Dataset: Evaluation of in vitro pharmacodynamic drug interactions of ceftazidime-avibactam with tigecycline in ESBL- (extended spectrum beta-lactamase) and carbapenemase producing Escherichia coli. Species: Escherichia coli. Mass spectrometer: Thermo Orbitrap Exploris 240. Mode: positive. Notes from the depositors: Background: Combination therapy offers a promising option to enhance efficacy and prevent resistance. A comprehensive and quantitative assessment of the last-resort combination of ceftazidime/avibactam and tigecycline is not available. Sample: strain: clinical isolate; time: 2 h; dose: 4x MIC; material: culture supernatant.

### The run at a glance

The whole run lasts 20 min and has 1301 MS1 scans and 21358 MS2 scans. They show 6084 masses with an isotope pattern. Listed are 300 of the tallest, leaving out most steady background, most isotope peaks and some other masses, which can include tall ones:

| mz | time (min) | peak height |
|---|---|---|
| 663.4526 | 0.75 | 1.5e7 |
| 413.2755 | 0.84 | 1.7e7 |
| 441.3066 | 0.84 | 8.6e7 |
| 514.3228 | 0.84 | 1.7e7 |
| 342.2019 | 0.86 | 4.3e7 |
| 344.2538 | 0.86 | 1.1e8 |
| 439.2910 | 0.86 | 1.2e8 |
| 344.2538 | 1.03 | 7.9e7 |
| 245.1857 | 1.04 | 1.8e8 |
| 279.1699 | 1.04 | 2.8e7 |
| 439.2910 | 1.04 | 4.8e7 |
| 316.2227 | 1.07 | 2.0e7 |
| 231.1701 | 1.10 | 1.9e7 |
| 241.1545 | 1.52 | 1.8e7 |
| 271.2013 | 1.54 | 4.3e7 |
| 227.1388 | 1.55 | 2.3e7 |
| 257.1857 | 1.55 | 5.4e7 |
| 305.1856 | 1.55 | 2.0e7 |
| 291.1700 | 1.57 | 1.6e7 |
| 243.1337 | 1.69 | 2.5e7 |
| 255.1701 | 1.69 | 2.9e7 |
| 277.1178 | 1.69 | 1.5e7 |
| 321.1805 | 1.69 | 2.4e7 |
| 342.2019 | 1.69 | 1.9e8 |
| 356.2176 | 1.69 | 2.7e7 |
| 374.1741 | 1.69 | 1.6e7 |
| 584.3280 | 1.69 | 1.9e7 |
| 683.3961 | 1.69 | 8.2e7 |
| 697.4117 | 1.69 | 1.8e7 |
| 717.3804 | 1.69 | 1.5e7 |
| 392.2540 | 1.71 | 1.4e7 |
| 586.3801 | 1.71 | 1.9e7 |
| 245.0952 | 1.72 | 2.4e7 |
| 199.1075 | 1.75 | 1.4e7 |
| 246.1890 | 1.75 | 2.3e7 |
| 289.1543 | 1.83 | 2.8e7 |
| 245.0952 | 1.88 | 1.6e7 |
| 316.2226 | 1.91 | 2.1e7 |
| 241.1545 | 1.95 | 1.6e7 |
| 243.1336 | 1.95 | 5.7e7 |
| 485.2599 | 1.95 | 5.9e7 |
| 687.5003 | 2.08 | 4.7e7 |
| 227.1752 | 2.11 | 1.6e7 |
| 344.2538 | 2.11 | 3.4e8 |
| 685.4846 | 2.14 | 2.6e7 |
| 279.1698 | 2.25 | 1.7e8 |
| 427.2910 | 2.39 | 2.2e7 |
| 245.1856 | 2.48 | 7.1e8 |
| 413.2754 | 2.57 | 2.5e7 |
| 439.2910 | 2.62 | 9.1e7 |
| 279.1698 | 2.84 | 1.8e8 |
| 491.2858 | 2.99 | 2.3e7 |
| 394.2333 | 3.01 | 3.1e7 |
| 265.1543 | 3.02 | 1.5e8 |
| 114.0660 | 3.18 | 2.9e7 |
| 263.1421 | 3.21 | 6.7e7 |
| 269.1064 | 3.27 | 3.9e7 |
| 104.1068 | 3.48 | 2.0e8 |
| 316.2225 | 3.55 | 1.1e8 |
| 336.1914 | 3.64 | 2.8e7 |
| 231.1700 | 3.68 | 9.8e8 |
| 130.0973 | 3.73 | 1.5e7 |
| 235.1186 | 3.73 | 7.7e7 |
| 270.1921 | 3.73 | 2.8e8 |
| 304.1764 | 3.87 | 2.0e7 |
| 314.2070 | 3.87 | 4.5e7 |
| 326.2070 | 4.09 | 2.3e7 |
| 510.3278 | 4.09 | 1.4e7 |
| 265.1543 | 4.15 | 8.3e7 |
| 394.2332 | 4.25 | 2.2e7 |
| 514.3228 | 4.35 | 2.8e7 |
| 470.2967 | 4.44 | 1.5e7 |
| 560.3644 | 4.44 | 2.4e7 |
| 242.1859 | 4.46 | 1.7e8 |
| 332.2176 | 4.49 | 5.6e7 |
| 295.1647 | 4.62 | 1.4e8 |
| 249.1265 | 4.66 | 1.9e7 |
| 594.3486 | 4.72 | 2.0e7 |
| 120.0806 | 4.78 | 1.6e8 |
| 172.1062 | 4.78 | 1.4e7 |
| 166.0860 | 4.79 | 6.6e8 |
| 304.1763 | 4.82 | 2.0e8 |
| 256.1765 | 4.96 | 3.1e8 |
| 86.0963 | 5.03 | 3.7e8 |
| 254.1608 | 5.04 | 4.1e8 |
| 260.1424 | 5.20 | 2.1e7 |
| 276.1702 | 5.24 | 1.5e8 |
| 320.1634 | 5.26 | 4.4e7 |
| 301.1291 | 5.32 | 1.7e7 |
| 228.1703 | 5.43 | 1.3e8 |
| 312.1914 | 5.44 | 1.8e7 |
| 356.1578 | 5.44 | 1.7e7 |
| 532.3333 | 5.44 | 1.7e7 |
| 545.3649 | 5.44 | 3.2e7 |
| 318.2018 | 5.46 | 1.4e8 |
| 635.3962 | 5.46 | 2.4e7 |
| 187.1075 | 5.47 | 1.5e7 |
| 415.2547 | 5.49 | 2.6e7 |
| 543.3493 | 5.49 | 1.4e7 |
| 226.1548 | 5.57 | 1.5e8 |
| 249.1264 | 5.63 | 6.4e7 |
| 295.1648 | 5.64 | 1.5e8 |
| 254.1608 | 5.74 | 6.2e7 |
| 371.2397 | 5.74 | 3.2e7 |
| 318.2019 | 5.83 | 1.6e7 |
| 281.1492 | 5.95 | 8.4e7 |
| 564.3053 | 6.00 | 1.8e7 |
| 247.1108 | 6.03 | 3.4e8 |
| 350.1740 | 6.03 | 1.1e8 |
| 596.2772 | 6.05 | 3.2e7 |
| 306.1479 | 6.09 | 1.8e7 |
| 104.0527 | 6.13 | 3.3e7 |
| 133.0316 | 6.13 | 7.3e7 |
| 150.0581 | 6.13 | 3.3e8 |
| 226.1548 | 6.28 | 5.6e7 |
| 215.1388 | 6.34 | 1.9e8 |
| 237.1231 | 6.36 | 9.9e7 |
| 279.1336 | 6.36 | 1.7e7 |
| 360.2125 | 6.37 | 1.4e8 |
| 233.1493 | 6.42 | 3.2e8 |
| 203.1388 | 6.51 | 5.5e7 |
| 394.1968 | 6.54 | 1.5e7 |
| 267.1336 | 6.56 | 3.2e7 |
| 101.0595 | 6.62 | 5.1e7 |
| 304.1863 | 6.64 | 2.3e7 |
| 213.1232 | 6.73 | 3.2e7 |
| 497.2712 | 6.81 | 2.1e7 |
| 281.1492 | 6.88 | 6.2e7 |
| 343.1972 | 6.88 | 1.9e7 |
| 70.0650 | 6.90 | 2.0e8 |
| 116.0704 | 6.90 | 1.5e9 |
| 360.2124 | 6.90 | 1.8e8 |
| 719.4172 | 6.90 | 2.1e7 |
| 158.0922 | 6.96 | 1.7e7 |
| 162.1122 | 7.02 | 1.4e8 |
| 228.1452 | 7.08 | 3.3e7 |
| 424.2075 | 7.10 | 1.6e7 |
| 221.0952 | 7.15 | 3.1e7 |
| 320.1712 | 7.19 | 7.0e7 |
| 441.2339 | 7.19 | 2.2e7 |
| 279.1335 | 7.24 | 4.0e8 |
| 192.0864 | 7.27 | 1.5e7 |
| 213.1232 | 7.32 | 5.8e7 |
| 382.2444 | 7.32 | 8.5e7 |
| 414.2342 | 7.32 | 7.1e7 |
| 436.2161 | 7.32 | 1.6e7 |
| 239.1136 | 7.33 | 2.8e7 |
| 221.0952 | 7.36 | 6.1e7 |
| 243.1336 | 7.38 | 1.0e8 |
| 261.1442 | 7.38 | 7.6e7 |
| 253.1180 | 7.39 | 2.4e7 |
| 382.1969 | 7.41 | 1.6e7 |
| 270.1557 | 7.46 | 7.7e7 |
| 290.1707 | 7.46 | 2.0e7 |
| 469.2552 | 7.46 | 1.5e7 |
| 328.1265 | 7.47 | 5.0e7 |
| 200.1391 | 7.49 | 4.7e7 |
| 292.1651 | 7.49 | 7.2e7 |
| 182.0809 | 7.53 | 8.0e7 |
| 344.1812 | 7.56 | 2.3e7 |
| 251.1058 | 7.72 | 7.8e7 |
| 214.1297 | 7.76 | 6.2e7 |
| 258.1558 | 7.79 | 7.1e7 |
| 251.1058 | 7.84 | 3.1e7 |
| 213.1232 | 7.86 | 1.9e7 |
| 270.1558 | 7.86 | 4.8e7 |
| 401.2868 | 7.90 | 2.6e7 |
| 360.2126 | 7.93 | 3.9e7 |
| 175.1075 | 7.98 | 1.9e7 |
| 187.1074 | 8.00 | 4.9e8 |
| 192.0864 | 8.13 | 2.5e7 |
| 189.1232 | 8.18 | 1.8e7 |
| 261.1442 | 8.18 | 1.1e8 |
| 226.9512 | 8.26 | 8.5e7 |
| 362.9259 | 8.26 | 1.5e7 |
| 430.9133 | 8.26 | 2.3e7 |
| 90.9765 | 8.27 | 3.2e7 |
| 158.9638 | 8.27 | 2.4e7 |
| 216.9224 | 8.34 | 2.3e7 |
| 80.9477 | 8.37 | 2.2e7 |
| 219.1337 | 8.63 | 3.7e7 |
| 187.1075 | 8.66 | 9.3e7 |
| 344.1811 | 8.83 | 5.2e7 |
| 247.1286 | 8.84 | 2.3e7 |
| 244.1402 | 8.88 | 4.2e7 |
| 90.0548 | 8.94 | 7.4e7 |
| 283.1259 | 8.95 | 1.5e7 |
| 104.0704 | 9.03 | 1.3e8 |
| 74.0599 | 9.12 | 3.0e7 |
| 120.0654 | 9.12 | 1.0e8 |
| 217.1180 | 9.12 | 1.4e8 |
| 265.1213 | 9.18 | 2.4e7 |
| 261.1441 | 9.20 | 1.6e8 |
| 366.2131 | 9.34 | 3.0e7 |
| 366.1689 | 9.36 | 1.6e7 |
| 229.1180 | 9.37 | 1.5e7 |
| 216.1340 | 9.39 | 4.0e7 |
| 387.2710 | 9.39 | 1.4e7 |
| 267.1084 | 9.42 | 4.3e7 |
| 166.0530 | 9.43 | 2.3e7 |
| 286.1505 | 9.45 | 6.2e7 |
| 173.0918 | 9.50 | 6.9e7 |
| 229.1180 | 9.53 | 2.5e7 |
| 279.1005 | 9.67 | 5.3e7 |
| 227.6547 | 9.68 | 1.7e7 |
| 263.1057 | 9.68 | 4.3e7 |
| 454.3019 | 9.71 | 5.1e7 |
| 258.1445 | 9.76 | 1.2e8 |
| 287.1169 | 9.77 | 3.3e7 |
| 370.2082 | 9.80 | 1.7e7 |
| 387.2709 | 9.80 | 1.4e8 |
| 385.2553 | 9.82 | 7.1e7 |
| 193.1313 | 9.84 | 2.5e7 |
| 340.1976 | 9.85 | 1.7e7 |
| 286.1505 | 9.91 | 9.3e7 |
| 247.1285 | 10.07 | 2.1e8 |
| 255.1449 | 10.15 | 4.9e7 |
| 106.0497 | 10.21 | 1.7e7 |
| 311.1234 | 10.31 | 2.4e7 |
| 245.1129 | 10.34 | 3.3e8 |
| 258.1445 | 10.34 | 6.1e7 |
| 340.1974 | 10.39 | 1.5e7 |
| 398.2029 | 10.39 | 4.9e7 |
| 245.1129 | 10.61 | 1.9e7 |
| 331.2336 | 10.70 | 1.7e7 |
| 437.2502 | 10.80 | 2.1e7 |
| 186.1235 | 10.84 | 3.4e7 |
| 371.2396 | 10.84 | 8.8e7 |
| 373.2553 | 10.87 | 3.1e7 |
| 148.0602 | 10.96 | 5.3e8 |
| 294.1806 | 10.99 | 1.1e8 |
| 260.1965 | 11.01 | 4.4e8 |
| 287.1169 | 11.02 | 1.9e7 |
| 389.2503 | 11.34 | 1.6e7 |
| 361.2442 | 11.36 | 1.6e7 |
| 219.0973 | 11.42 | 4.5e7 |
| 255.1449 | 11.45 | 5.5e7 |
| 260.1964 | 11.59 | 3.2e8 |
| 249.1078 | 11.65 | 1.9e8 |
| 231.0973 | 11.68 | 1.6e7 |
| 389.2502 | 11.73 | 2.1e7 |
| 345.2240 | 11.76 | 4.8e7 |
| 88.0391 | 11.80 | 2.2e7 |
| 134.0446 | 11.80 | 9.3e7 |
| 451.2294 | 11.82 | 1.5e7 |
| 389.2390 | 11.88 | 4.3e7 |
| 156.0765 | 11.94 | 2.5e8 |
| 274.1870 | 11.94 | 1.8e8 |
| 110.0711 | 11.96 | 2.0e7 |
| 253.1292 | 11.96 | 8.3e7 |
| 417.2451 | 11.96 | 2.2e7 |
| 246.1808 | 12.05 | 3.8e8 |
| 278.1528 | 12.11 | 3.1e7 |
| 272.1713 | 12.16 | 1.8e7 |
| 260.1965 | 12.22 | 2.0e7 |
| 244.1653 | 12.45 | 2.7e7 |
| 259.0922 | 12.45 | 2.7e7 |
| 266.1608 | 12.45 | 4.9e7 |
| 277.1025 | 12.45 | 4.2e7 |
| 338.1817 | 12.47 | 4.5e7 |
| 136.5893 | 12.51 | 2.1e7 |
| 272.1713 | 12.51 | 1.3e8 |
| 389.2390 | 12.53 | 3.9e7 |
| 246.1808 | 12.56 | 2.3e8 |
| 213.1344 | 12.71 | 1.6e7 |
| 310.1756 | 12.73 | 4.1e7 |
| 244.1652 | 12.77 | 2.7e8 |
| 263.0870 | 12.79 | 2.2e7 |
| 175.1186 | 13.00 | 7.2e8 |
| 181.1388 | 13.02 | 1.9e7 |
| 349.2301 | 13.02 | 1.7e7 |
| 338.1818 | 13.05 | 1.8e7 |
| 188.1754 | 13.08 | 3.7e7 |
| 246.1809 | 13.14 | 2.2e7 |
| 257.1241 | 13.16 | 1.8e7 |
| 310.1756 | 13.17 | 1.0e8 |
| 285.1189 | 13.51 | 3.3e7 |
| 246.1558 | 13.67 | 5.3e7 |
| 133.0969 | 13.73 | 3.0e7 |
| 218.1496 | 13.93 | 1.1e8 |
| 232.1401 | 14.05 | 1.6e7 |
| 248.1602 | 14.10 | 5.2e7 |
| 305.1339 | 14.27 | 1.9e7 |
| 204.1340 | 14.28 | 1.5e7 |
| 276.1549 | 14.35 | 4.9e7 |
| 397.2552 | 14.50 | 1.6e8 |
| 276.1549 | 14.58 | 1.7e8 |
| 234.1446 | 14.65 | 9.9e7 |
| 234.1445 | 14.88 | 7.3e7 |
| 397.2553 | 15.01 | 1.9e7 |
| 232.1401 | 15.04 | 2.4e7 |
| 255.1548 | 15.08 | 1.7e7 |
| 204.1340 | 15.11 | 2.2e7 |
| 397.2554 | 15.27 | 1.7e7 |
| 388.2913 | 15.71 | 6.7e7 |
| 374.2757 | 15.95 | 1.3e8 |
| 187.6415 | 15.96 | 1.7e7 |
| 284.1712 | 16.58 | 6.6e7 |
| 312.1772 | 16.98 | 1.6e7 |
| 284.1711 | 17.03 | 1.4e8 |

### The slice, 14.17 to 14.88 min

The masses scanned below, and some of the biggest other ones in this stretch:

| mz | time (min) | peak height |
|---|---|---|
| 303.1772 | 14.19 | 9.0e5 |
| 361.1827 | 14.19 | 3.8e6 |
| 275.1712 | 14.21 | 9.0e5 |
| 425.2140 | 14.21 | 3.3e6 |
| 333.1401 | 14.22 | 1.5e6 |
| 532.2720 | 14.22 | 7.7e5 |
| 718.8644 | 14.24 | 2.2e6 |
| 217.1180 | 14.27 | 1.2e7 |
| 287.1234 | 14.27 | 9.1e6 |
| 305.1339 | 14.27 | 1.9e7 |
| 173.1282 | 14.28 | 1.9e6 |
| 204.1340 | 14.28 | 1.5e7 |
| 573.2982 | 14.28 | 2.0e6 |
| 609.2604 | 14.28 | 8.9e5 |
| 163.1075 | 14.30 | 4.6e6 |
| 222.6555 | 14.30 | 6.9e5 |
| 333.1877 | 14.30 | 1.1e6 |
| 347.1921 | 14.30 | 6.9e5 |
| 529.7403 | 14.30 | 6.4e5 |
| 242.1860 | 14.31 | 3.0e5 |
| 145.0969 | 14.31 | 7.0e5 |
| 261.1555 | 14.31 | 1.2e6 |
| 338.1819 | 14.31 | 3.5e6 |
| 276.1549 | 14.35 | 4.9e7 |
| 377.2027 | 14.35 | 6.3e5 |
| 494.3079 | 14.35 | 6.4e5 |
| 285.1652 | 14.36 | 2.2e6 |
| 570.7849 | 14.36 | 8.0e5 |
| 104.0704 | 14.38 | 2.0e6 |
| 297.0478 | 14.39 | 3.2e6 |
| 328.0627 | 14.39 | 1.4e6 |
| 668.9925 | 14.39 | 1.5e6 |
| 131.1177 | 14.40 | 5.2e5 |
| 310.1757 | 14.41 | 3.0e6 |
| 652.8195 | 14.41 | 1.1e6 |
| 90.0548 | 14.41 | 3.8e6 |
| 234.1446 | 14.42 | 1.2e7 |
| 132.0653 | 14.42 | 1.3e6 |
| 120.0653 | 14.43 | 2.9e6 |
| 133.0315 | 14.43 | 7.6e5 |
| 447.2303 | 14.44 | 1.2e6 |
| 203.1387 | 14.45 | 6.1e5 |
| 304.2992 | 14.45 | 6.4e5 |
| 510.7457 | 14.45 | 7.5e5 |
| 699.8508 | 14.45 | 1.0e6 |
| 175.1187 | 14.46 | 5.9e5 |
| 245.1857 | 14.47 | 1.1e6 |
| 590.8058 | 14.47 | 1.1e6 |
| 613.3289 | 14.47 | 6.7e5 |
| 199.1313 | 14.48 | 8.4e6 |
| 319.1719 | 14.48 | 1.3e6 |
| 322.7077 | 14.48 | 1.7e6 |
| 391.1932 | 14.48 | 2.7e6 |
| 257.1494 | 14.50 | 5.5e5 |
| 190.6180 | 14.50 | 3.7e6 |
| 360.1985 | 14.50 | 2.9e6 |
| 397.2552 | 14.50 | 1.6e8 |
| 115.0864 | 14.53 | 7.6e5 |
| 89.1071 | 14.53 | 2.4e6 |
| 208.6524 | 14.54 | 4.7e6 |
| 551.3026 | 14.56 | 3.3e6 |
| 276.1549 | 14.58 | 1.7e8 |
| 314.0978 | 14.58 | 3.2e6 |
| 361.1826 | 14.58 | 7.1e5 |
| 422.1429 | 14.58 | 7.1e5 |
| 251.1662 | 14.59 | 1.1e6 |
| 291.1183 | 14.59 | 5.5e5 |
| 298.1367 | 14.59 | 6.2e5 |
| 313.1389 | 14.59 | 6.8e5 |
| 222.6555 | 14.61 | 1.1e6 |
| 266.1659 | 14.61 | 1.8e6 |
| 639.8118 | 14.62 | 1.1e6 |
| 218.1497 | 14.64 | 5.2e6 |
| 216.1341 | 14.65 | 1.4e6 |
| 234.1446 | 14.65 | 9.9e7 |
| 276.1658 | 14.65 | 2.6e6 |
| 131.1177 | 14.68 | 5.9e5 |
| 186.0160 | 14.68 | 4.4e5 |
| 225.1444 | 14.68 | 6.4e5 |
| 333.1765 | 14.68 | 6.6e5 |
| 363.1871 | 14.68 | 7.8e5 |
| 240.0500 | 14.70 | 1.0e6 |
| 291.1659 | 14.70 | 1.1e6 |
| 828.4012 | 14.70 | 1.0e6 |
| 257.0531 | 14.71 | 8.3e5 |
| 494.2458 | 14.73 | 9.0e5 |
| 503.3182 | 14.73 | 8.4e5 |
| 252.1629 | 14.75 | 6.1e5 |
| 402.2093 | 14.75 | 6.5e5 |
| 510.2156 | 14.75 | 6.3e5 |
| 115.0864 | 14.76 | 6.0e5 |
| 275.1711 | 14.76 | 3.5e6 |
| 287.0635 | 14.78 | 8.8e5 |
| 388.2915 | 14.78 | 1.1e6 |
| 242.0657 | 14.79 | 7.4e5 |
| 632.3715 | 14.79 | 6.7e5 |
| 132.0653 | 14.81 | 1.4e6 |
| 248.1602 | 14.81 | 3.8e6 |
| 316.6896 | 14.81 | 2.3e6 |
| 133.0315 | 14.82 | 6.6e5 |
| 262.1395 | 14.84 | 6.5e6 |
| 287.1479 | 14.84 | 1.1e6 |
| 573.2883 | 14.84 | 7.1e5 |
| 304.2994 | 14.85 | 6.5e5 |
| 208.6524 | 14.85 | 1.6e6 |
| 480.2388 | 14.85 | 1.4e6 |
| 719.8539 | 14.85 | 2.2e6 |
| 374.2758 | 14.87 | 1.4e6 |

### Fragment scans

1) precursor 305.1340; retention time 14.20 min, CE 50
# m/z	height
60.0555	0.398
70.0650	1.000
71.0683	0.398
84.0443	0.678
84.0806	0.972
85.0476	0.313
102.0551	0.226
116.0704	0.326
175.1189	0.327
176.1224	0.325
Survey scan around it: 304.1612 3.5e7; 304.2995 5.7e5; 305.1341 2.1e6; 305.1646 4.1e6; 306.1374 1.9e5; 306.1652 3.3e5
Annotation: Best ion formula, uncertain: C12H21N2O7+. The spectrum may be mixed.
Peaks:
116.0704 = C5H10NO2+
102.0551 = C4H8NO2+
84.0806 = C5H10N+
84.0443 = C4H6NO+
70.0650 = C4H8N+

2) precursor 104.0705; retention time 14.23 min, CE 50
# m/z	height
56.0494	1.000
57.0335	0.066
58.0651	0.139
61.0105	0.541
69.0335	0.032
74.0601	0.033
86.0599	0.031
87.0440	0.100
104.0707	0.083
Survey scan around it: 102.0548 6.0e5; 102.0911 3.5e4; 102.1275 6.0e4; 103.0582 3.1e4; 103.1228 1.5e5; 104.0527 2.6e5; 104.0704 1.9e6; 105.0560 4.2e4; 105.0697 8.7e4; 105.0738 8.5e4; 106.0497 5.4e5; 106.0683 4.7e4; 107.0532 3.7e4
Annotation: C4H10NO2+; most likely C4H9NO2 as [M+H]+. No structure assigned.
Chance of each structure for C4H9NO2 [M+H]+:
(3-aminooxetan-3-yl)methanol, NC1(CO)COC1 11%
something else 89%
Peaks:
104.0707 = precursor
87.0440 = C4H7O2+
58.0651 = C3H8N+
57.0335 = C3H5O+
56.0494 = C3H6N+

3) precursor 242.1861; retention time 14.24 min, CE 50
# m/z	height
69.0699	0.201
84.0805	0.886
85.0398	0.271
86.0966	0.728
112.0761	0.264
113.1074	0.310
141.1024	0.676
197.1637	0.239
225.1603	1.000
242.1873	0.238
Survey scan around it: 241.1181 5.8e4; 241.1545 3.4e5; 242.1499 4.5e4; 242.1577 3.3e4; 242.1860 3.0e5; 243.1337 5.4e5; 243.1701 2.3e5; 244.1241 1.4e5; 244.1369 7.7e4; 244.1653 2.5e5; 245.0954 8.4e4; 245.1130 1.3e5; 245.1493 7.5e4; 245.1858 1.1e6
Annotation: C12H24N3O2+; most likely C12H23N3O2 as [M+H]+. No structure assigned.
Chance of each structure for C12H23N3O2 [M+H]+:
3-(4-aminobutyl)-6-(2-methylpropyl)piperazine-2,5-dione, CC(C)CC1NC(=O)C(CCCCN)NC1=O 34%
3-(4-aminobutyl)-6-[(2S)-butan-2-yl]piperazine-2,5-dione, CCC(C)C1NC(=O)C(CCCCN)NC1=O (in silico) 12%
something else 54%
Peaks:
242.1873 = precursor
225.1603 = C12H21N2O2+
197.1637 = C11H21N2O+
141.1024 = C7H13N2O+
113.1074 = C6H13N2+
112.0761 = C6H10NO+
86.0966 = C5H12N+
85.0398 = C3H5N2O+
84.0805 = C5H10N+
69.0699 = C5H9+

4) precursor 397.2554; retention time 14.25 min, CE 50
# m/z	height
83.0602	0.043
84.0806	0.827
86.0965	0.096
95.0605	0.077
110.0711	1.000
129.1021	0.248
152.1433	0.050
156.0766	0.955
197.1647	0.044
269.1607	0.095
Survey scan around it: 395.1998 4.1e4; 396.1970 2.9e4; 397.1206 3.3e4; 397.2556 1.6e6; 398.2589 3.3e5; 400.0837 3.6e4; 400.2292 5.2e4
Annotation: [M+H]+ of C18H32N6O4; a weak lead is CC(C)CC(NC(=O)C(Cc1cnc[nH]1)NC(=O)C(N)CCCCN)C(=O)O or something close to it.
Peaks:
269.1607 = C12H21N4O3+
197.1647 = C11H21N2O+
156.0766 = C6H10N3O2+
152.1433 = C10H18N+
129.1021 = C6H13N2O+
110.0711 = C5H8N3+
95.0605 = C5H7N2+
86.0965 = C5H12N+
84.0806 = C5H10N+
83.0602 = C4H7N2+

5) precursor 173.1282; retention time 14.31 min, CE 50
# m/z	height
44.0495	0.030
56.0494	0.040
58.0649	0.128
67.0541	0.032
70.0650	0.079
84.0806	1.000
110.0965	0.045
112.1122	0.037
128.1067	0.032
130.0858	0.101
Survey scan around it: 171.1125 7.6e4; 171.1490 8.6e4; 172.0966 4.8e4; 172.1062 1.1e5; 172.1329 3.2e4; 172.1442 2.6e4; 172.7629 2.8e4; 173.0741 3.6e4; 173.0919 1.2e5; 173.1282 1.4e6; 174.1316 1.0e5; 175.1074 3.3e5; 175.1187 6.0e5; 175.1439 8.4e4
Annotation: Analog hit: N-Methyllysine | CNCCCCC(N)C(=O)O | [M+H]+ | delta +12.0000 | +C. 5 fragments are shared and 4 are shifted. Ion C8H17N2O2+, neutral C8H16N2O2. Treat the relationship as a lead only.
Peaks:
130.0858 = C6H12NO2+
128.1067 = C7H14NO+
112.1122 = C7H14N+
110.0965 = C7H12N+
84.0806 = C5H10N+
70.0650 = C4H8N+
67.0541 = C5H7+
56.0494 = C3H6N+

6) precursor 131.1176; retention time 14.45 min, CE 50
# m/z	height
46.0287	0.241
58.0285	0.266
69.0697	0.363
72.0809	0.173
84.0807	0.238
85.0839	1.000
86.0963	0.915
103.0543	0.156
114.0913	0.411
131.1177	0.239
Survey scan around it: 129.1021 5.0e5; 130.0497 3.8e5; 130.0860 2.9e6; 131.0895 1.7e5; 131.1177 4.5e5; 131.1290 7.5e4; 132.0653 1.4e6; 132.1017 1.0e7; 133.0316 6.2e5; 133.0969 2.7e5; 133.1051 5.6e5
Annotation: C6H15N2O+; most likely C6H14N2O as [M+H]+. No structure assigned.
Chance of each structure for C6H14N2O [M+H]+:
N-(5-aminopentyl)formamide, NCCCCCNC=O 45%
something else 55%
Peaks:
131.1177 = precursor
114.0913 = C6H12NO+
86.0963 = C5H12N+
84.0807 = C5H10N+
72.0809 = C4H10N+
69.0697 = C5H9+
58.0285 = C2H4NO+
46.0287 = CH4NO+

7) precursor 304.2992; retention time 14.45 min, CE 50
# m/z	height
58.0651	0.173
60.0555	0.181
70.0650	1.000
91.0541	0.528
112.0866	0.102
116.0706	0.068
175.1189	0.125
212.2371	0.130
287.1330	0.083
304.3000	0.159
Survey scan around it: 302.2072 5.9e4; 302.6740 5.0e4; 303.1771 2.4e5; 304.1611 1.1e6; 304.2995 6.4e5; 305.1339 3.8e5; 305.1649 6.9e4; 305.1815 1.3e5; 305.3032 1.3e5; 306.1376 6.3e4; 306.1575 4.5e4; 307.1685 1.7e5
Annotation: [M]+ of C21H38N; a weak lead is Benzododecinium, CCCCCCCCCCCC[N+](C)(C)Cc1ccccc1 or something close to it. The spectrum may be mixed.
Peaks:
304.3000 = precursor
212.2371 = C14H30N+
91.0541 = C7H7+
70.0650 = C4H8N+
58.0651 = C3H8N+

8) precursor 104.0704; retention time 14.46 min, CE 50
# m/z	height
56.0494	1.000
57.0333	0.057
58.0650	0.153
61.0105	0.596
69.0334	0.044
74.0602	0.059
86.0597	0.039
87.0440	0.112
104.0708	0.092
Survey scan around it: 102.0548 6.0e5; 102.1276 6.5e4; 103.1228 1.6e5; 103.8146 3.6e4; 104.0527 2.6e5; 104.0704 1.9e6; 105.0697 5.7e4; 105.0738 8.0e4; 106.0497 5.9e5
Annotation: C4H10NO2+; most likely C4H9NO2 as [M+H]+. No structure assigned.
Chance of each structure for C4H9NO2 [M+H]+:
(3-aminooxetan-3-yl)methanol, NC1(CO)COC1 11%
something else 89%
Peaks:
104.0708 = precursor
87.0440 = C4H7O2+
74.0602 = C3H8NO+
69.0334 = C4H5O+
58.0650 = C3H8N+
57.0333 = C3H5O+
56.0494 = C3H6N+

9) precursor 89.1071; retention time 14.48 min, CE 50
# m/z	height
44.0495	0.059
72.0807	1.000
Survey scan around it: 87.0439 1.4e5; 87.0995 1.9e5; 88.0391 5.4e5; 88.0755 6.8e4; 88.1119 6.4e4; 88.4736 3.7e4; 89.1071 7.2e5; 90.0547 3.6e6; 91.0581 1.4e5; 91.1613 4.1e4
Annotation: C4H13N2+; most likely C4H12N2 as [M+H]+. No structure assigned.
Peaks:
72.0807 = C4H10N+
44.0495 = C2H6N+

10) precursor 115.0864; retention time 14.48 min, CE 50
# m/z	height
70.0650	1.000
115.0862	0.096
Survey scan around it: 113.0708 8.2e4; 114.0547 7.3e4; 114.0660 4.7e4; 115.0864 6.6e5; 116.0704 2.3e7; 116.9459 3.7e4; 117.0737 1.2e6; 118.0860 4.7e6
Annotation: The ion is C5H11N2O+. Class: Carboxylic acids and derivatives.
Peaks:
115.0862 = precursor
70.0650 = C4H8N+

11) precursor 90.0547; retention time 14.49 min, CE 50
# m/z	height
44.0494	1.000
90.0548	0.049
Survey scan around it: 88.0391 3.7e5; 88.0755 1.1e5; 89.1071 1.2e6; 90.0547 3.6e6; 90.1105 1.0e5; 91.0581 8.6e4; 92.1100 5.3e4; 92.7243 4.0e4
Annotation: Tentatively Alanine, CC(N)C(=O)O (C3H7NO2, [M+H]+).
Chance of each structure for C3H7NO2 [M+H]+:
Alanine, CC(N)C(=O)O 65%
Sarcosine, CNCC(=O)O 6%
something else 29%
Peaks:
90.0548 = precursor
44.0494 = C2H6N+

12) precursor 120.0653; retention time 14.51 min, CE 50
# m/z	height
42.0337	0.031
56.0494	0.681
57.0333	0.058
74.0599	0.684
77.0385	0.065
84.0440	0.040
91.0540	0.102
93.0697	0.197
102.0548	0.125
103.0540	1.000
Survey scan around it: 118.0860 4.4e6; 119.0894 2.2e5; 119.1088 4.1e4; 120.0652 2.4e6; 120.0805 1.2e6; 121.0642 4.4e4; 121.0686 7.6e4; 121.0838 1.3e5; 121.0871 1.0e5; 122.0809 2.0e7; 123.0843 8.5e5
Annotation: The ion is C4H10NO3+.
Peaks:
102.0548 = C4H8NO2+
74.0599 = C3H8NO+
57.0333 = C3H5O+
56.0494 = C3H6N+

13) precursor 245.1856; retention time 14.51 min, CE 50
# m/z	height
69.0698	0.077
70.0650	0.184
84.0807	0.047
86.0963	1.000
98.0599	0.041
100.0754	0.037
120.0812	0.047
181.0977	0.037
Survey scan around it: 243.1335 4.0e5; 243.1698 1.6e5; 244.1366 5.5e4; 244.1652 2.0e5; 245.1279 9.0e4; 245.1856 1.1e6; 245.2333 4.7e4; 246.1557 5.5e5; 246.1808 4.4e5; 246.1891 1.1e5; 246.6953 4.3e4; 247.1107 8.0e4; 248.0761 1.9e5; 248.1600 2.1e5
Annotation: [M+H]+ of C12H24N2O3; a weak lead is H-Leu-Ile-OH, CCC(C)C(NC(=O)C(N)CC(C)C)C(=O)O or something close to it. Class: Carboxylic acids and derivatives.
Peaks:
120.0812 = C8H10N+
98.0599 = C5H8NO+
86.0963 = C5H12N+
84.0807 = C5H10N+
70.0650 = C4H8N+
69.0698 = C5H9+

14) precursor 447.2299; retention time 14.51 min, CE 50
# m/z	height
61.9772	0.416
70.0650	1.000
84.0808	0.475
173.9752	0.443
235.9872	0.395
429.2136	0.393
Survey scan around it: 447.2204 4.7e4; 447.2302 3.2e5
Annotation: C16H31N8O7+; most likely C16H30N8O7 as [M+H]+. No structure assigned. A better scan would help confirm this.
Peaks:
84.0808 = C5H10N+
70.0650 = C4H8N+

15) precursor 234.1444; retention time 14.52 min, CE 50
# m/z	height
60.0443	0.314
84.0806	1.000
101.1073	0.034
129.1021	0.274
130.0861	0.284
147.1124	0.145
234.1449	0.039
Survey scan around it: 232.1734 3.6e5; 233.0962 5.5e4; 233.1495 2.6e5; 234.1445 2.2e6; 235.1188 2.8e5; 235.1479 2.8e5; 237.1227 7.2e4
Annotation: Likely Seryl-lysine, NCCCCC(NC(=O)C(N)CO)C(=O)O or a close isomer (C9H19N3O4, [M+H]+).
Peaks:
234.1449 = precursor
147.1124 = C6H15N2O2+
130.0861 = C6H12NO2+
129.1021 = C6H13N2O+
84.0806 = C5H10N+
60.0443 = C2H6NO+

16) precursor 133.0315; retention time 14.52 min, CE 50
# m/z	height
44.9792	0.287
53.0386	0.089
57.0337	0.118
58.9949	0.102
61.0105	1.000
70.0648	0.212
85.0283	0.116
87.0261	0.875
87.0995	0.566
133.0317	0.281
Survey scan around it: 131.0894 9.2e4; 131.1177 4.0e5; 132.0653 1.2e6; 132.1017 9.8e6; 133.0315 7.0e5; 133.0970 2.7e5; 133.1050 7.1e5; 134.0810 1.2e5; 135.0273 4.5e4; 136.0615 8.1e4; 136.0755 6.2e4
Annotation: Neutral losses: CH2O2 to 87.0261. Fragments with one fitting formula: 85.0283 C4H5O2+, 57.0337 C3H5O+, 53.0386 C4H5+. Formula: undetermined. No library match. The spectrum may be mixed.

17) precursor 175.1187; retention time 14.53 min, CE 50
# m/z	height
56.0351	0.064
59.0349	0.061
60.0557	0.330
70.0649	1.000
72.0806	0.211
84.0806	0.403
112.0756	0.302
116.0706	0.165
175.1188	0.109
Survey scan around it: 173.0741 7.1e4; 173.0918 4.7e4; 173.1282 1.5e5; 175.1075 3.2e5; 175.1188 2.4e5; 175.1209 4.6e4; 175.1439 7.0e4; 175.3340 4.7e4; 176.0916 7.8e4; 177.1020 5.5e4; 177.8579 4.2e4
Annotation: [M+H]+ of C6H14N4O2, probably Arginine, NC(N)=NCCCC(N)C(=O)O. The spectrum may be mixed.
Chance of each structure for C6H14N4O2 [M+H]+:
Arginine, NC(N)=NCCCC(N)C(=O)O 79%
something else 21%
Peaks:
175.1188 = precursor
116.0706 = C5H10NO2+
84.0806 = C5H10N+
72.0806 = C4H10N+
70.0649 = C4H8N+

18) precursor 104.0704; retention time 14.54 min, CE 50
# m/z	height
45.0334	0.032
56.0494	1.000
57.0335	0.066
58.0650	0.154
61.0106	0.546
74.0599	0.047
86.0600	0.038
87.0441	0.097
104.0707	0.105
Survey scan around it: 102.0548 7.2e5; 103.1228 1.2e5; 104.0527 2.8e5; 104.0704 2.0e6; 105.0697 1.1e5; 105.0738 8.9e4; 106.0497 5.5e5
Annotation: C4H10NO2+; most likely C4H9NO2 as [M+H]+. No structure assigned.
Chance of each structure for C4H9NO2 [M+H]+:
(3-aminooxetan-3-yl)methanol, NC1(CO)COC1 11%
something else 89%
Peaks:
104.0707 = precursor
87.0441 = C4H7O2+
74.0599 = C3H8NO+
58.0650 = C3H8N+
57.0335 = C3H5O+
56.0494 = C3H6N+

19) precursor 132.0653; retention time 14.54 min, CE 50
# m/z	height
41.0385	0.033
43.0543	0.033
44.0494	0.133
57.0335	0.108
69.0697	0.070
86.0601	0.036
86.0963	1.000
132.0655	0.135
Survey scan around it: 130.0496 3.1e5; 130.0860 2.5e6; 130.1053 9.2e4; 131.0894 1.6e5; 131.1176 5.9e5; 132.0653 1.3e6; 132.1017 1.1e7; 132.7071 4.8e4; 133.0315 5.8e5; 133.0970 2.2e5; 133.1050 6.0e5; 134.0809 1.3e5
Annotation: The ion is C5H10NO3+. Some main peaks are unassigned, so the spectrum may be mixed. The spectrum may be mixed.

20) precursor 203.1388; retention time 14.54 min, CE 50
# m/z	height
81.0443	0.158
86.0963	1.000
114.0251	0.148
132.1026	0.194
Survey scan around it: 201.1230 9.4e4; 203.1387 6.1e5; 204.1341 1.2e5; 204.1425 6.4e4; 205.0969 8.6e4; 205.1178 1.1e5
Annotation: C9H19N2O3+; most likely C9H18N2O3 as [M+H]+. No structure assigned.
Peaks:
132.1026 = C6H14NO2+
86.0963 = C5H12N+
81.0443 = C4H5N2+

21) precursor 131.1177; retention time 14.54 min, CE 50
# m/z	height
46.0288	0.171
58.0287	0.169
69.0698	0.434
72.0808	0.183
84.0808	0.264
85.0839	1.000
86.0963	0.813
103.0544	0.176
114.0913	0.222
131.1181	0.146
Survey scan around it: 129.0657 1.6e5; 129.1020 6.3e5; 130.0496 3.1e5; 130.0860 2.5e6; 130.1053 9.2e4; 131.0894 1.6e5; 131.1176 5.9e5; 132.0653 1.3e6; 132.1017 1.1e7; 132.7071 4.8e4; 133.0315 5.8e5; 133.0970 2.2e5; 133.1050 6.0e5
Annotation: C6H15N2O+; most likely C6H14N2O as [M+H]+. No structure assigned. Class: Carboxylic acids and derivatives.
Chance of each structure for C6H14N2O [M+H]+:
N-(5-aminopentyl)formamide, NCCCCCNC=O 45%
something else 55%
Peaks:
131.1181 = precursor
114.0913 = C6H12NO+
86.0963 = C5H12N+
84.0808 = C5H10N+
72.0808 = C4H10N+
69.0698 = C5H9+
58.0287 = C2H4NO+
46.0288 = CH4NO+

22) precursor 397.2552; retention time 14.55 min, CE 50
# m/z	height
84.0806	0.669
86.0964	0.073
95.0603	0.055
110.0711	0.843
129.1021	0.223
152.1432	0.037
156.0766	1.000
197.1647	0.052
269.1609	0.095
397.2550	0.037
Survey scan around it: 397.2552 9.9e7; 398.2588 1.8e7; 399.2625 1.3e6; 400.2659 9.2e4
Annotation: [M+H]+ of C18H32N6O4; a weak lead is CC(C)CC(NC(=O)C(Cc1cnc[nH]1)NC(=O)C(N)CCCCN)C(=O)O or something close to it.
Peaks:
397.2550 = precursor
269.1609 = C12H21N4O3+
197.1647 = C11H21N2O+
156.0766 = C6H10N3O2+
129.1021 = C6H13N2O+
110.0711 = C5H8N3+
95.0603 = C5H7N2+
86.0964 = C5H12N+
84.0806 = C5H10N+

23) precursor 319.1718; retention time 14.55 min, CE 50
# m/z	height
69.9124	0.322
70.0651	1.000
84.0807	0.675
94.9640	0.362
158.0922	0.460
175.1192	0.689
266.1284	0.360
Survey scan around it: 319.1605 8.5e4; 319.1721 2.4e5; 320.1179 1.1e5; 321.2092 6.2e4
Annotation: C11H23N6O5+; most likely C11H22N6O5 as [M+H]+. No structure assigned. A better scan would help confirm this.
Chance of each structure for C11H22N6O5 [M+H]+:
Gly-Ser-Arg, NCC(=O)NC(CO)C(=O)NC(CCCN=C(N)N)C(=O)O 32%
something else 68%
Peaks:
175.1192 = C6H15N4O2+
158.0922 = C6H12N3O2+
84.0807 = C5H10N+
70.0651 = C4H8N+

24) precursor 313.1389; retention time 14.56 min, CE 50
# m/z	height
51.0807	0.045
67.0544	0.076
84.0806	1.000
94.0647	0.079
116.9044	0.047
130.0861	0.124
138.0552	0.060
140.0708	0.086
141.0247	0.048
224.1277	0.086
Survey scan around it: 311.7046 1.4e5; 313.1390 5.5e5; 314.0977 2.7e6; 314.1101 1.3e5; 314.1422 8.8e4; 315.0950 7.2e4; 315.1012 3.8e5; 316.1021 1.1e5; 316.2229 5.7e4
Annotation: The ion is C14H21N2O6+.
Peaks:
224.1277 = C12H18NO3+
140.0708 = C7H10NO2+
138.0552 = C7H8NO2+
130.0861 = C6H12NO2+
94.0647 = C6H8N+
84.0806 = C5H10N+
67.0544 = C5H7+

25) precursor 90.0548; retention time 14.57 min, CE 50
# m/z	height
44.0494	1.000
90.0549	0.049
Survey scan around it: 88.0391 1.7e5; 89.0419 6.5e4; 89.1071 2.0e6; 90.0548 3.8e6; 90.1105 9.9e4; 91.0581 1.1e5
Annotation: Tentatively Alanine, CC(N)C(=O)O (C3H7NO2, [M+H]+). Class: Carboxylic acids and derivatives.
Chance of each structure for C3H7NO2 [M+H]+:
Alanine, CC(N)C(=O)O 65%
Sarcosine, CNCC(=O)O 6%
something else 29%
Peaks:
90.0549 = precursor
44.0494 = C2H6N+

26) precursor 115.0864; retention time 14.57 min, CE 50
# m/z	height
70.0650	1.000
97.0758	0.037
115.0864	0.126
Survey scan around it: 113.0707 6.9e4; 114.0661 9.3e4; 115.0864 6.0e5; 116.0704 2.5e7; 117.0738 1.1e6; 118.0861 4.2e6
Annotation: The ion is C5H11N2O+.
Peaks:
115.0864 = precursor
70.0650 = C4H8N+

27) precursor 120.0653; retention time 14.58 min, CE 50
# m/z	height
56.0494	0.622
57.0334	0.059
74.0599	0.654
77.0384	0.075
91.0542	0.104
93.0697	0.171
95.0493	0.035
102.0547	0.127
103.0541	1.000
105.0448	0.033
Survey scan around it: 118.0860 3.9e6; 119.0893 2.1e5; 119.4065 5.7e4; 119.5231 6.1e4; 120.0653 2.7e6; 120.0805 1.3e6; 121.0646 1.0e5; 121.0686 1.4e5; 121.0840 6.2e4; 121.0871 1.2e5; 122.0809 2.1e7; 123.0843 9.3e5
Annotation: The ion is C4H10NO3+.
Peaks:
102.0547 = C4H8NO2+
74.0599 = C3H8NO+
57.0334 = C3H5O+
56.0494 = C3H6N+

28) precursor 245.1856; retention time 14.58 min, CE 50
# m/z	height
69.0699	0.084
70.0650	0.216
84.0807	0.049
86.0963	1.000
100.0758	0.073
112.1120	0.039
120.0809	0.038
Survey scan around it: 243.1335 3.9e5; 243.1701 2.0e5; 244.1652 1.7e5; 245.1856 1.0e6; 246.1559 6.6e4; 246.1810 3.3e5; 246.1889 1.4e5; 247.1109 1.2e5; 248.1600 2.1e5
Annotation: [M+H]+ of C12H24N2O3; a weak lead is H-Leu-Ile-OH, CCC(C)C(NC(=O)C(N)CC(C)C)C(=O)O or something close to it. Class: Carboxylic acids and derivatives.
Peaks:
100.0758 = C5H10NO+
86.0963 = C5H12N+
84.0807 = C5H10N+
70.0650 = C4H8N+
69.0699 = C5H9+

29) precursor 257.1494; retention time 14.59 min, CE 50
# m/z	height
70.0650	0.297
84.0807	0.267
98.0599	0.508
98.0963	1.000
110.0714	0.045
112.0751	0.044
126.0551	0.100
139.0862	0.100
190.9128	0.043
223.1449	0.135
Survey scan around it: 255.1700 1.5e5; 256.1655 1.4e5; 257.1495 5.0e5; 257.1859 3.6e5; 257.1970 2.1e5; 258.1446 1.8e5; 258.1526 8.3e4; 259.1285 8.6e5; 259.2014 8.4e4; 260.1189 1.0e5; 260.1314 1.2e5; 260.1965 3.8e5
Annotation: C12H21N2O4+; most likely C12H20N2O4 as [M+H]+. No structure assigned. Class: Carboxylic acids and derivatives. The spectrum may be mixed.
Chance of each structure for C12H20N2O4 [M+H]+:
CCC(C)C(NC(=O)CN1CCCC1=O)C(=O)O 10%
CC(C)CC(NC(=O)C1CCCN1C=O)C(=O)O (in silico) 6%
CCC(C)C(NC(=O)C1CCCN1C=O)C(=O)O (in silico) 5%
CC(C)CC(NC(=O)CN1CCCC1=O)C(=O)O 3%
something else 76%
Peaks:
139.0862 = C7H11N2O+
126.0551 = C6H8NO2+
112.0751 = C6H10NO+
98.0963 = C6H12N+
98.0599 = C5H8NO+
84.0807 = C5H10N+
70.0650 = C4H8N+

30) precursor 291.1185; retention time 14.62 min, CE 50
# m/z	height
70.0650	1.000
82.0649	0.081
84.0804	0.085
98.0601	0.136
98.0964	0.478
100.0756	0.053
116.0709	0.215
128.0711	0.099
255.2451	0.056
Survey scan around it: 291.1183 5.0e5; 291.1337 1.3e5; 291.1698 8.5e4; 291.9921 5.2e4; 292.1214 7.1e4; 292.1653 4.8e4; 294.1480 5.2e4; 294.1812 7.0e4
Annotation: Best formula C11H18N2O7 as [M+H]+; not identified further.
Peaks:
128.0711 = C6H10NO2+
116.0709 = C5H10NO2+
100.0756 = C5H10NO+
98.0964 = C6H12N+
98.0601 = C5H8NO+
84.0804 = C5H10N+
82.0649 = C5H8N+
70.0650 = C4H8N+

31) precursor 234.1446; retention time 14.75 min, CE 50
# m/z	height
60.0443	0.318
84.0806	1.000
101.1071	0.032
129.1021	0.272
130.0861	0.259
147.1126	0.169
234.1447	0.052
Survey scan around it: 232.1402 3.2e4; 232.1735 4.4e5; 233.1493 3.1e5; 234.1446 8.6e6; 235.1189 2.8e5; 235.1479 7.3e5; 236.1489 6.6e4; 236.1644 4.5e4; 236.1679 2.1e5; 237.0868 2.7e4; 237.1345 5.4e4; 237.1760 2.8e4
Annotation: Likely Seryl-lysine, NCCCCC(NC(=O)C(N)CO)C(=O)O or a close isomer (C9H19N3O4, [M+H]+).
Peaks:
234.1447 = precursor
147.1126 = C6H15N2O2+
130.0861 = C6H12NO2+
129.1021 = C6H13N2O+
84.0806 = C5H10N+
60.0443 = C2H6NO+

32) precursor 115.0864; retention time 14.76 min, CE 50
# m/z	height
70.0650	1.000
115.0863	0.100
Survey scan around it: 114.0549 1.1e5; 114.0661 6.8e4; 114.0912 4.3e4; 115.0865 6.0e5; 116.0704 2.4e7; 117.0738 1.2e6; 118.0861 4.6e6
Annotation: The ion is C5H11N2O+. Class: Carboxylic acids and derivatives.
Peaks:
115.0863 = precursor
70.0650 = C4H8N+

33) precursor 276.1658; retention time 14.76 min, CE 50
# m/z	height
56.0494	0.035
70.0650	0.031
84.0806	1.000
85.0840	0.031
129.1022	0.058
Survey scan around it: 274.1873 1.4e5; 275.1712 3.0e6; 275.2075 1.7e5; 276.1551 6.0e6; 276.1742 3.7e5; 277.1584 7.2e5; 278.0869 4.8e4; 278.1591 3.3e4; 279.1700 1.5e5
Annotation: Fragments with one fitting formula: 129.1022 C6H13N2O+. Tentative formulas, best first: C10H22N5O4+, score 0.20. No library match. The spectrum may be mixed.

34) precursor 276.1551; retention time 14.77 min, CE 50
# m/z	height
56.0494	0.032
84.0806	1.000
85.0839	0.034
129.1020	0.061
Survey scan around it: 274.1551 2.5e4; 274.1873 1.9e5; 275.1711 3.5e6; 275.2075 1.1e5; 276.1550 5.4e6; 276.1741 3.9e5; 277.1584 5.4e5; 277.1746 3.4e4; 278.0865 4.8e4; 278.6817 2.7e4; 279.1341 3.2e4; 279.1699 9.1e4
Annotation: [M+H]+ of C11H21N3O5; a weak lead is lysylglutamic acid, NCCCCC(N)C(=O)NC(CCC(=O)O)C(=O)O or something close to it.
Peaks:
129.1020 = C6H13N2O+
84.0806 = C5H10N+

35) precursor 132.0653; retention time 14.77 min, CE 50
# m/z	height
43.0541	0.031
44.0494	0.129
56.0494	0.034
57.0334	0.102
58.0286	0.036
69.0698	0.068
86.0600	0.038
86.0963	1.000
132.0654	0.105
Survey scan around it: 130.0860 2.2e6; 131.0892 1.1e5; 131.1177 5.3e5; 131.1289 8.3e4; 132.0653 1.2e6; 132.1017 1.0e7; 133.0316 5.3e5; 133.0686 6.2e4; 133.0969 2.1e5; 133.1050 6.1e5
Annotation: The ion is C5H10NO3+. Some main peaks are unassigned, so the spectrum may be mixed. The spectrum may be mixed.

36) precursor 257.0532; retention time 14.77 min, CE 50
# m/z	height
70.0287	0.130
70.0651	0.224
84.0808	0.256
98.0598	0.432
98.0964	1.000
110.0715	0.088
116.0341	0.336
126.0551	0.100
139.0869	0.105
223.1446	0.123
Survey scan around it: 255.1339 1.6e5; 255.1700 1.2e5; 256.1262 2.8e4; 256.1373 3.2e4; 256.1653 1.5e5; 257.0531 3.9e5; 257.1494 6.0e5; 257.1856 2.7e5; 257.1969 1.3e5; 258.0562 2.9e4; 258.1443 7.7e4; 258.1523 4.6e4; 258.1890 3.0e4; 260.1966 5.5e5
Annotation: Neutral losses: C2H8NO4P to 116.0341. Tentative formulas, best first: C6H14N2O7P+, score 0.77. The first would be C6H13N2O7P as [M+H]+. If C6H14N2O7P+: fragment formulas: 126.0551 C6H8NO2+, 116.0341 C4H6NO3+, 98.0964 C6H12N+, 98.0598 C5H8NO+, 84.0808 C5H10N+, 70.0651 C4H8N+, 70.0287 C3H4NO+. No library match. The spectrum may be mixed.

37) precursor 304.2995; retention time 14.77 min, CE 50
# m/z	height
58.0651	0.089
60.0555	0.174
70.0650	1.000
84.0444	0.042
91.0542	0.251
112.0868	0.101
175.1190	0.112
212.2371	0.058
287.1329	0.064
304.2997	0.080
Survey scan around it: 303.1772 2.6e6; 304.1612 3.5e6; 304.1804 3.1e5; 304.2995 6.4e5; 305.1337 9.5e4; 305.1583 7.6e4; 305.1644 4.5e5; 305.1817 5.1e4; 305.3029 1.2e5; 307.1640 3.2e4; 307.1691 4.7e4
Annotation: [M]+ of C21H38N; a weak lead is Benzododecinium, CCCCCCCCCCCC[N+](C)(C)Cc1ccccc1 or something close to it. The spectrum may be mixed.
Peaks:
304.2997 = precursor
212.2371 = C14H30N+
91.0542 = C7H7+
70.0650 = C4H8N+
58.0651 = C3H8N+

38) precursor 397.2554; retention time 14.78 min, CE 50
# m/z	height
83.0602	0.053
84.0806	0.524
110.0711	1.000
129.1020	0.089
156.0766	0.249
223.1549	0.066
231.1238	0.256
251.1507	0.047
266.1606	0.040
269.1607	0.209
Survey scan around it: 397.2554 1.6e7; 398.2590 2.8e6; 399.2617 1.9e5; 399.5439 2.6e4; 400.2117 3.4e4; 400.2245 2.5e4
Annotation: [M+H]+ of C18H32N6O4; a weak lead is CC(C)CC(NC(=O)C(Cc1cnc[nH]1)NC(=O)C(N)CCCCN)C(=O)O or something close to it.
Peaks:
269.1607 = C12H21N4O3+
266.1606 = C12H20N5O2+
251.1507 = C12H19N4O2+
223.1549 = C11H19N4O+
156.0766 = C6H10N3O2+
129.1020 = C6H13N2O+
110.0711 = C5H8N3+
84.0806 = C5H10N+
83.0602 = C4H7N2+

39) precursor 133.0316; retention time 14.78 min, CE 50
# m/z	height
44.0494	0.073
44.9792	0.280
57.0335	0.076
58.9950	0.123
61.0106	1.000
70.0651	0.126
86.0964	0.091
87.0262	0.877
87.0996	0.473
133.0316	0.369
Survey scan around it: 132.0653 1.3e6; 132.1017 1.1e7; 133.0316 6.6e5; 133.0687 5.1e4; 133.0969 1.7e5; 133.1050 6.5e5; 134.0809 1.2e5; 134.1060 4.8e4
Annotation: Neutral losses: CH2O2 to 87.0262. Fragments with one fitting formula: 57.0335 C3H5O+. Formula: undetermined. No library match. The spectrum may be mixed.

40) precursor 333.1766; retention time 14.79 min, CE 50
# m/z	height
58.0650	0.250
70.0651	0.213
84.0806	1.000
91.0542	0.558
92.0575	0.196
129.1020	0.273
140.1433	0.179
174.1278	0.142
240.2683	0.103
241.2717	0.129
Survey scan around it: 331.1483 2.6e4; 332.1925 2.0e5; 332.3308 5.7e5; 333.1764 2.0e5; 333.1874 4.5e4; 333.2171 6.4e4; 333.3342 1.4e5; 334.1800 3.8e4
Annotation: C13H25N4O6+; most likely C13H24N4O6 as [M+H]+. No structure assigned. The spectrum may be mixed.
Peaks:
174.1278 = C12H16N+
140.1433 = C9H18N+
129.1020 = C6H13N2O+
91.0542 = C7H7+
84.0806 = C5H10N+
70.0651 = C4H8N+
58.0650 = C3H8N+

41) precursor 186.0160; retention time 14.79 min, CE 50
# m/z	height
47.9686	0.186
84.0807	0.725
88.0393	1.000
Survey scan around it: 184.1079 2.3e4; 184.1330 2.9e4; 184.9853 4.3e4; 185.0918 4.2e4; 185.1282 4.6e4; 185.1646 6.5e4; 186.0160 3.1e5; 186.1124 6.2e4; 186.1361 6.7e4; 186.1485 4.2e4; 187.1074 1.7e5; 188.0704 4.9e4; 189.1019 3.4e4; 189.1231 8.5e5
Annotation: C3H9NO6P+; most likely C3H8NO6P as [M+H]+. No structure assigned.
Chance of each structure for C3H8NO6P [M+H]+:
O-phosphoserine, NC(COP(=O)(O)O)C(=O)O 15%
something else 85%
Peaks:
88.0393 = C3H6NO2+

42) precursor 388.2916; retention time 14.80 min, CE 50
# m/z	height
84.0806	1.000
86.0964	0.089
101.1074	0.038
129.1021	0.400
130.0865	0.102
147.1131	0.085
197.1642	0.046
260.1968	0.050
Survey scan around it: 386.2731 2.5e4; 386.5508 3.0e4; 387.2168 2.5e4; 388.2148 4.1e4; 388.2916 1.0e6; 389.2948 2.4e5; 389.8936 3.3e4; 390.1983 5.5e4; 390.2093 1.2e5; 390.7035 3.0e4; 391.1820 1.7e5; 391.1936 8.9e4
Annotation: C18H38N5O4+; most likely C18H37N5O4 as [M+H]+. No structure assigned.
Chance of each structure for C18H37N5O4 [M+H]+:
lysylleucyllysine, CC(C)CC(NC(=O)C(N)CCCCN)C(=O)NC(CCCCN)C(=O)O 13%
leucyllysyllysine, CC(C)CC(N)C(=O)NC(CCCCN)C(=O)NC(CCCCN)C(=O)O 4%
lysylisoleucyllysine, CCC(C)C(NC(=O)C(N)CCCCN)C(=O)NC(CCCCN)C(=O)O 4%
something else 79%
Peaks:
260.1968 = C12H26N3O3+
197.1642 = C11H21N2O+
147.1131 = C6H15N2O2+
130.0865 = C6H12NO2+
129.1021 = C6H13N2O+
86.0964 = C5H12N+
84.0806 = C5H10N+

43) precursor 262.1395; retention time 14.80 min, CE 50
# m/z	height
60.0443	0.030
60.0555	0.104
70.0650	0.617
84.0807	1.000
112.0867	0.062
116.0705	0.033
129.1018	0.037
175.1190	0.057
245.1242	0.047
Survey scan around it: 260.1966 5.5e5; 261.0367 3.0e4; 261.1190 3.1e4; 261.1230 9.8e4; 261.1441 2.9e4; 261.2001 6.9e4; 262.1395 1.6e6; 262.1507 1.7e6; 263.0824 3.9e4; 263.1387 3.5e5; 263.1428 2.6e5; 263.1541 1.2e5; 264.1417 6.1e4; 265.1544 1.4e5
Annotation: [M+H]+ of C10H19N3O5; a weak lead is Alpha-Aspartyl-lysine, NCCCCC(NC(=O)C(N)CC(=O)O)C(=O)O or something close to it. The spectrum may be mixed.
Peaks:
112.0867 = C5H10N3+
84.0807 = C5H10N+
70.0650 = C4H8N+

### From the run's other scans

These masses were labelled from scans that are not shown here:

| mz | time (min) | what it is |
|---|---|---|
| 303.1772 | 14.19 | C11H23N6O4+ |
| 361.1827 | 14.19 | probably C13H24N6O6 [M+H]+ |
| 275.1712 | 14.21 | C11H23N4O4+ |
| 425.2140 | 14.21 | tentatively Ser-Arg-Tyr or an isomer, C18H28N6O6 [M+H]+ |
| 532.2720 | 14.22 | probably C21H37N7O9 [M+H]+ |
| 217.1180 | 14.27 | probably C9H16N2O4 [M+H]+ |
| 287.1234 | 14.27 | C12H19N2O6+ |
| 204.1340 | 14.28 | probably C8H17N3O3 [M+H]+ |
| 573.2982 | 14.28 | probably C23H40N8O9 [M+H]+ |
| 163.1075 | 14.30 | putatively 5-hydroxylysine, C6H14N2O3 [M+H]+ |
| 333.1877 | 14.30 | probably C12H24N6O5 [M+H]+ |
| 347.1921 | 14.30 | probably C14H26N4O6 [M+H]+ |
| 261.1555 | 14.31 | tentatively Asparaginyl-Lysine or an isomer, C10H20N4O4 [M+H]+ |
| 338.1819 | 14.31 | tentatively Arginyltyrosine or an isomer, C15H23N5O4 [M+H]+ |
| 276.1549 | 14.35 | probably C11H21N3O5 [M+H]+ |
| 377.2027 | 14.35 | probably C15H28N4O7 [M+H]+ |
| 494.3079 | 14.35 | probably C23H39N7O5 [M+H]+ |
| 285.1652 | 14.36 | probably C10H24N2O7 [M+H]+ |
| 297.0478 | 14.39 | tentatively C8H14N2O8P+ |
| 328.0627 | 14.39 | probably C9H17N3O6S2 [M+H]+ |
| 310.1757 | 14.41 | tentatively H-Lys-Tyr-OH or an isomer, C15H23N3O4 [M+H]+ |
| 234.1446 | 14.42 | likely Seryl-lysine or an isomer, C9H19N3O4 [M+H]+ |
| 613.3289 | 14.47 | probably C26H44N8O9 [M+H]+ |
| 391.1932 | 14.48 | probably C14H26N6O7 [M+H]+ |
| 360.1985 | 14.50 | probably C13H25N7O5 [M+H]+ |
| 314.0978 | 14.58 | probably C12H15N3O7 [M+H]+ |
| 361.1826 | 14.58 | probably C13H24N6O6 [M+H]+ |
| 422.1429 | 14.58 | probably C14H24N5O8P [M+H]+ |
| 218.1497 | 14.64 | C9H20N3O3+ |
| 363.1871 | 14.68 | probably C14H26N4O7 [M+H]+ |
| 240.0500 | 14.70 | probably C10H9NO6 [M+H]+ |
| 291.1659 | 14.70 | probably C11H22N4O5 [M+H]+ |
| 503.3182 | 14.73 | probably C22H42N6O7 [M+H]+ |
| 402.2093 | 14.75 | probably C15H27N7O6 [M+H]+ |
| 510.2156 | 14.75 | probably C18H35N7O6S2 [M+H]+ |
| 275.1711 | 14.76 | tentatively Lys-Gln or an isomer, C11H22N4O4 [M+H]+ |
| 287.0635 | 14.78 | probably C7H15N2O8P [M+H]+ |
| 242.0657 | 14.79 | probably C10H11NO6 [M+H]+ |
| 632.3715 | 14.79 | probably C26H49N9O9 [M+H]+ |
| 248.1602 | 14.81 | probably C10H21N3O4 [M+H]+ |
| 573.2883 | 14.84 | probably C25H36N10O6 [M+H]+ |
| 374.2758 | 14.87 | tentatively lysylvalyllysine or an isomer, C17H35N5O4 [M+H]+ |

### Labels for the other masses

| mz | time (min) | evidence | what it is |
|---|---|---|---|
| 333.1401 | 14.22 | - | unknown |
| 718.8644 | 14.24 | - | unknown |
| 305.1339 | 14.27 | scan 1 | tentatively C12H21N2O7+ (the spectrum may be mixed) |
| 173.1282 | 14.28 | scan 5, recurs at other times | probably C8H16N2O2 [M+H]+ (perhaps background, or a peak's tail) |
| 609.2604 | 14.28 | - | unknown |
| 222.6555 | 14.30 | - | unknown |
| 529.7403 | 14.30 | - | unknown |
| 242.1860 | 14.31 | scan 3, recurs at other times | probably C12H23N3O2 [M+H]+ (perhaps background, or a peak's tail) |
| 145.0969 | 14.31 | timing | probably [M+H-H2O]+ of the molecule that gives 163.1075 (putatively 5-hydroxylysine) |
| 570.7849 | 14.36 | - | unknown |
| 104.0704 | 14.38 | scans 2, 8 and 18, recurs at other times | probably C4H9NO2 [M+H]+ (perhaps background, or a peak's tail) |
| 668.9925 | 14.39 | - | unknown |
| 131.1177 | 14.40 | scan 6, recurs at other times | probably C6H14N2O [M+H]+ (perhaps background, or a peak's tail) |
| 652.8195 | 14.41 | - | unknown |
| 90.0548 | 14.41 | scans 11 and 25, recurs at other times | tentatively Alanine, C3H7NO2 [M+H]+ (perhaps background, or a peak's tail) |
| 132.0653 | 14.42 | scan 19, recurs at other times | probably C5H10NO3+ (the spectrum may be mixed) (perhaps background, or a peak's tail) |
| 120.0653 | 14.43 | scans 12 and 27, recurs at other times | C4H10NO3+ (perhaps background, or a peak's tail) |
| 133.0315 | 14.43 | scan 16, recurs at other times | unknown (perhaps background, or a peak's tail) |
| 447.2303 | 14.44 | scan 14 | probably C16H30N8O7 [M+H]+ |
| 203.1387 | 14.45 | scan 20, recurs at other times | probably C9H18N2O3 [M+H]+ (perhaps background, or a peak's tail) |
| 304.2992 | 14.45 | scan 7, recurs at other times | tentatively Benzododecinium or an isomer, C21H38N [M]+ (the spectrum may be mixed), usually a lab contaminant (perhaps background, or a peak's tail) |
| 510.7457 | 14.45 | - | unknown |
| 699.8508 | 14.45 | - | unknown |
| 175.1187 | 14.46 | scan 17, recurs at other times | likely Arginine, C6H14N4O2 [M+H]+ (the spectrum may be mixed) (perhaps background, or a peak's tail) |
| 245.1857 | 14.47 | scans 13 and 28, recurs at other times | tentatively H-Leu-Ile-OH or an isomer, C12H24N2O3 [M+H]+ (perhaps background, or a peak's tail) |
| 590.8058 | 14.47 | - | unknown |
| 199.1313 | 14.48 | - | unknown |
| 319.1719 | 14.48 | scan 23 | probably C11H22N6O5 [M+H]+ |
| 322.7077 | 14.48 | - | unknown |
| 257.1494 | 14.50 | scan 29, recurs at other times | probably C12H20N2O4 [M+H]+ (the spectrum may be mixed) (perhaps background, or a peak's tail) |
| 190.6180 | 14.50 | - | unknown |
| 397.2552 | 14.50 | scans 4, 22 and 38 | tentatively CC(C)CC(NC(=O)C(Cc1cnc[nH]1)NC(=O)C(N)CCCCN)C(=O)O or an isomer, C18H32N6O4 [M+H]+ |
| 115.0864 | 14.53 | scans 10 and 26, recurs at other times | C5H11N2O+ (perhaps background, or a peak's tail) |
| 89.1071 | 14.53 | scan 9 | probably C4H12N2 [M+H]+ |
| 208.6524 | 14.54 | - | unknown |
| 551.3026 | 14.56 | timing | probably [2M+H]+ of the molecule that gives 276.1549 (tentatively lysylglutamic acid or an isomer) |
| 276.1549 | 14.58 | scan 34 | tentatively lysylglutamic acid or an isomer, C11H21N3O5 [M+H]+ |
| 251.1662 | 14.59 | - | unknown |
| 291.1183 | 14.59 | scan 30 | probably C11H18N2O7 [M+H]+ |
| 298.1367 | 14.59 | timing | probably [M+Na]+ of the molecule that gives 276.1549 (tentatively lysylglutamic acid or an isomer) |
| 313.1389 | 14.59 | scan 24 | C14H21N2O6+ |
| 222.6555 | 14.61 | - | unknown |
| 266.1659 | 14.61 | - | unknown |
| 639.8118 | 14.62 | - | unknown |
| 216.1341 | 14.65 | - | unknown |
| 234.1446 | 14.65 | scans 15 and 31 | likely Seryl-lysine or an isomer, C9H19N3O4 [M+H]+ |
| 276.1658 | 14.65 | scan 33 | unknown |
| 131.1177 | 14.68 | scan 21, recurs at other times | probably C6H14N2O [M+H]+ (perhaps background, or a peak's tail) |
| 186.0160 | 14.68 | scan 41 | probably C3H8NO6P [M+H]+ |
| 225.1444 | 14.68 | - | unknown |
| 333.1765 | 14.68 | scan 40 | probably C13H24N4O6 [M+H]+ (the spectrum may be mixed) |
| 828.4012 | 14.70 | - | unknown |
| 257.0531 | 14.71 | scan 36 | unknown |
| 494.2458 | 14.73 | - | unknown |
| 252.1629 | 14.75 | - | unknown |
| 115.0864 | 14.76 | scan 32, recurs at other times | C5H11N2O+ (perhaps background, or a peak's tail) |
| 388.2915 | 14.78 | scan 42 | probably C18H37N5O4 [M+H]+ |
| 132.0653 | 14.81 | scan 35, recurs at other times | probably C5H10NO3+ (the spectrum may be mixed) (perhaps background, or a peak's tail) |
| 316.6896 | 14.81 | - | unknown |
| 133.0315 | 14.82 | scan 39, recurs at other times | unknown (perhaps background, or a peak's tail) |
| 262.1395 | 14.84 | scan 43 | tentatively Alpha-Aspartyl-lysine or an isomer, C10H19N3O5 [M+H]+ (the spectrum may be mixed) |
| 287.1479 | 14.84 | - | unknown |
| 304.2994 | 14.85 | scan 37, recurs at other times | tentatively Benzododecinium or an isomer, C21H38N [M]+ (the spectrum may be mixed), usually a lab contaminant (perhaps background, or a peak's tail) |
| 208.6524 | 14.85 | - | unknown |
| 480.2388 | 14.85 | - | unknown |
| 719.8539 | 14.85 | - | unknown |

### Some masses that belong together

- At 14.30 min, 2 masses probably come from one molecule, putatively 5-hydroxylysine (C6H14N2O3): 163.1075 [M+H]+ and 145.0969 [M+H-H2O]+.
- At 14.58 min, 3 masses probably come from one molecule, tentatively lysylglutamic acid or an isomer (C11H21N3O5): 276.1549 [M+H]+, 298.1367 [M+Na]+ and 551.3026 [2M+H]+.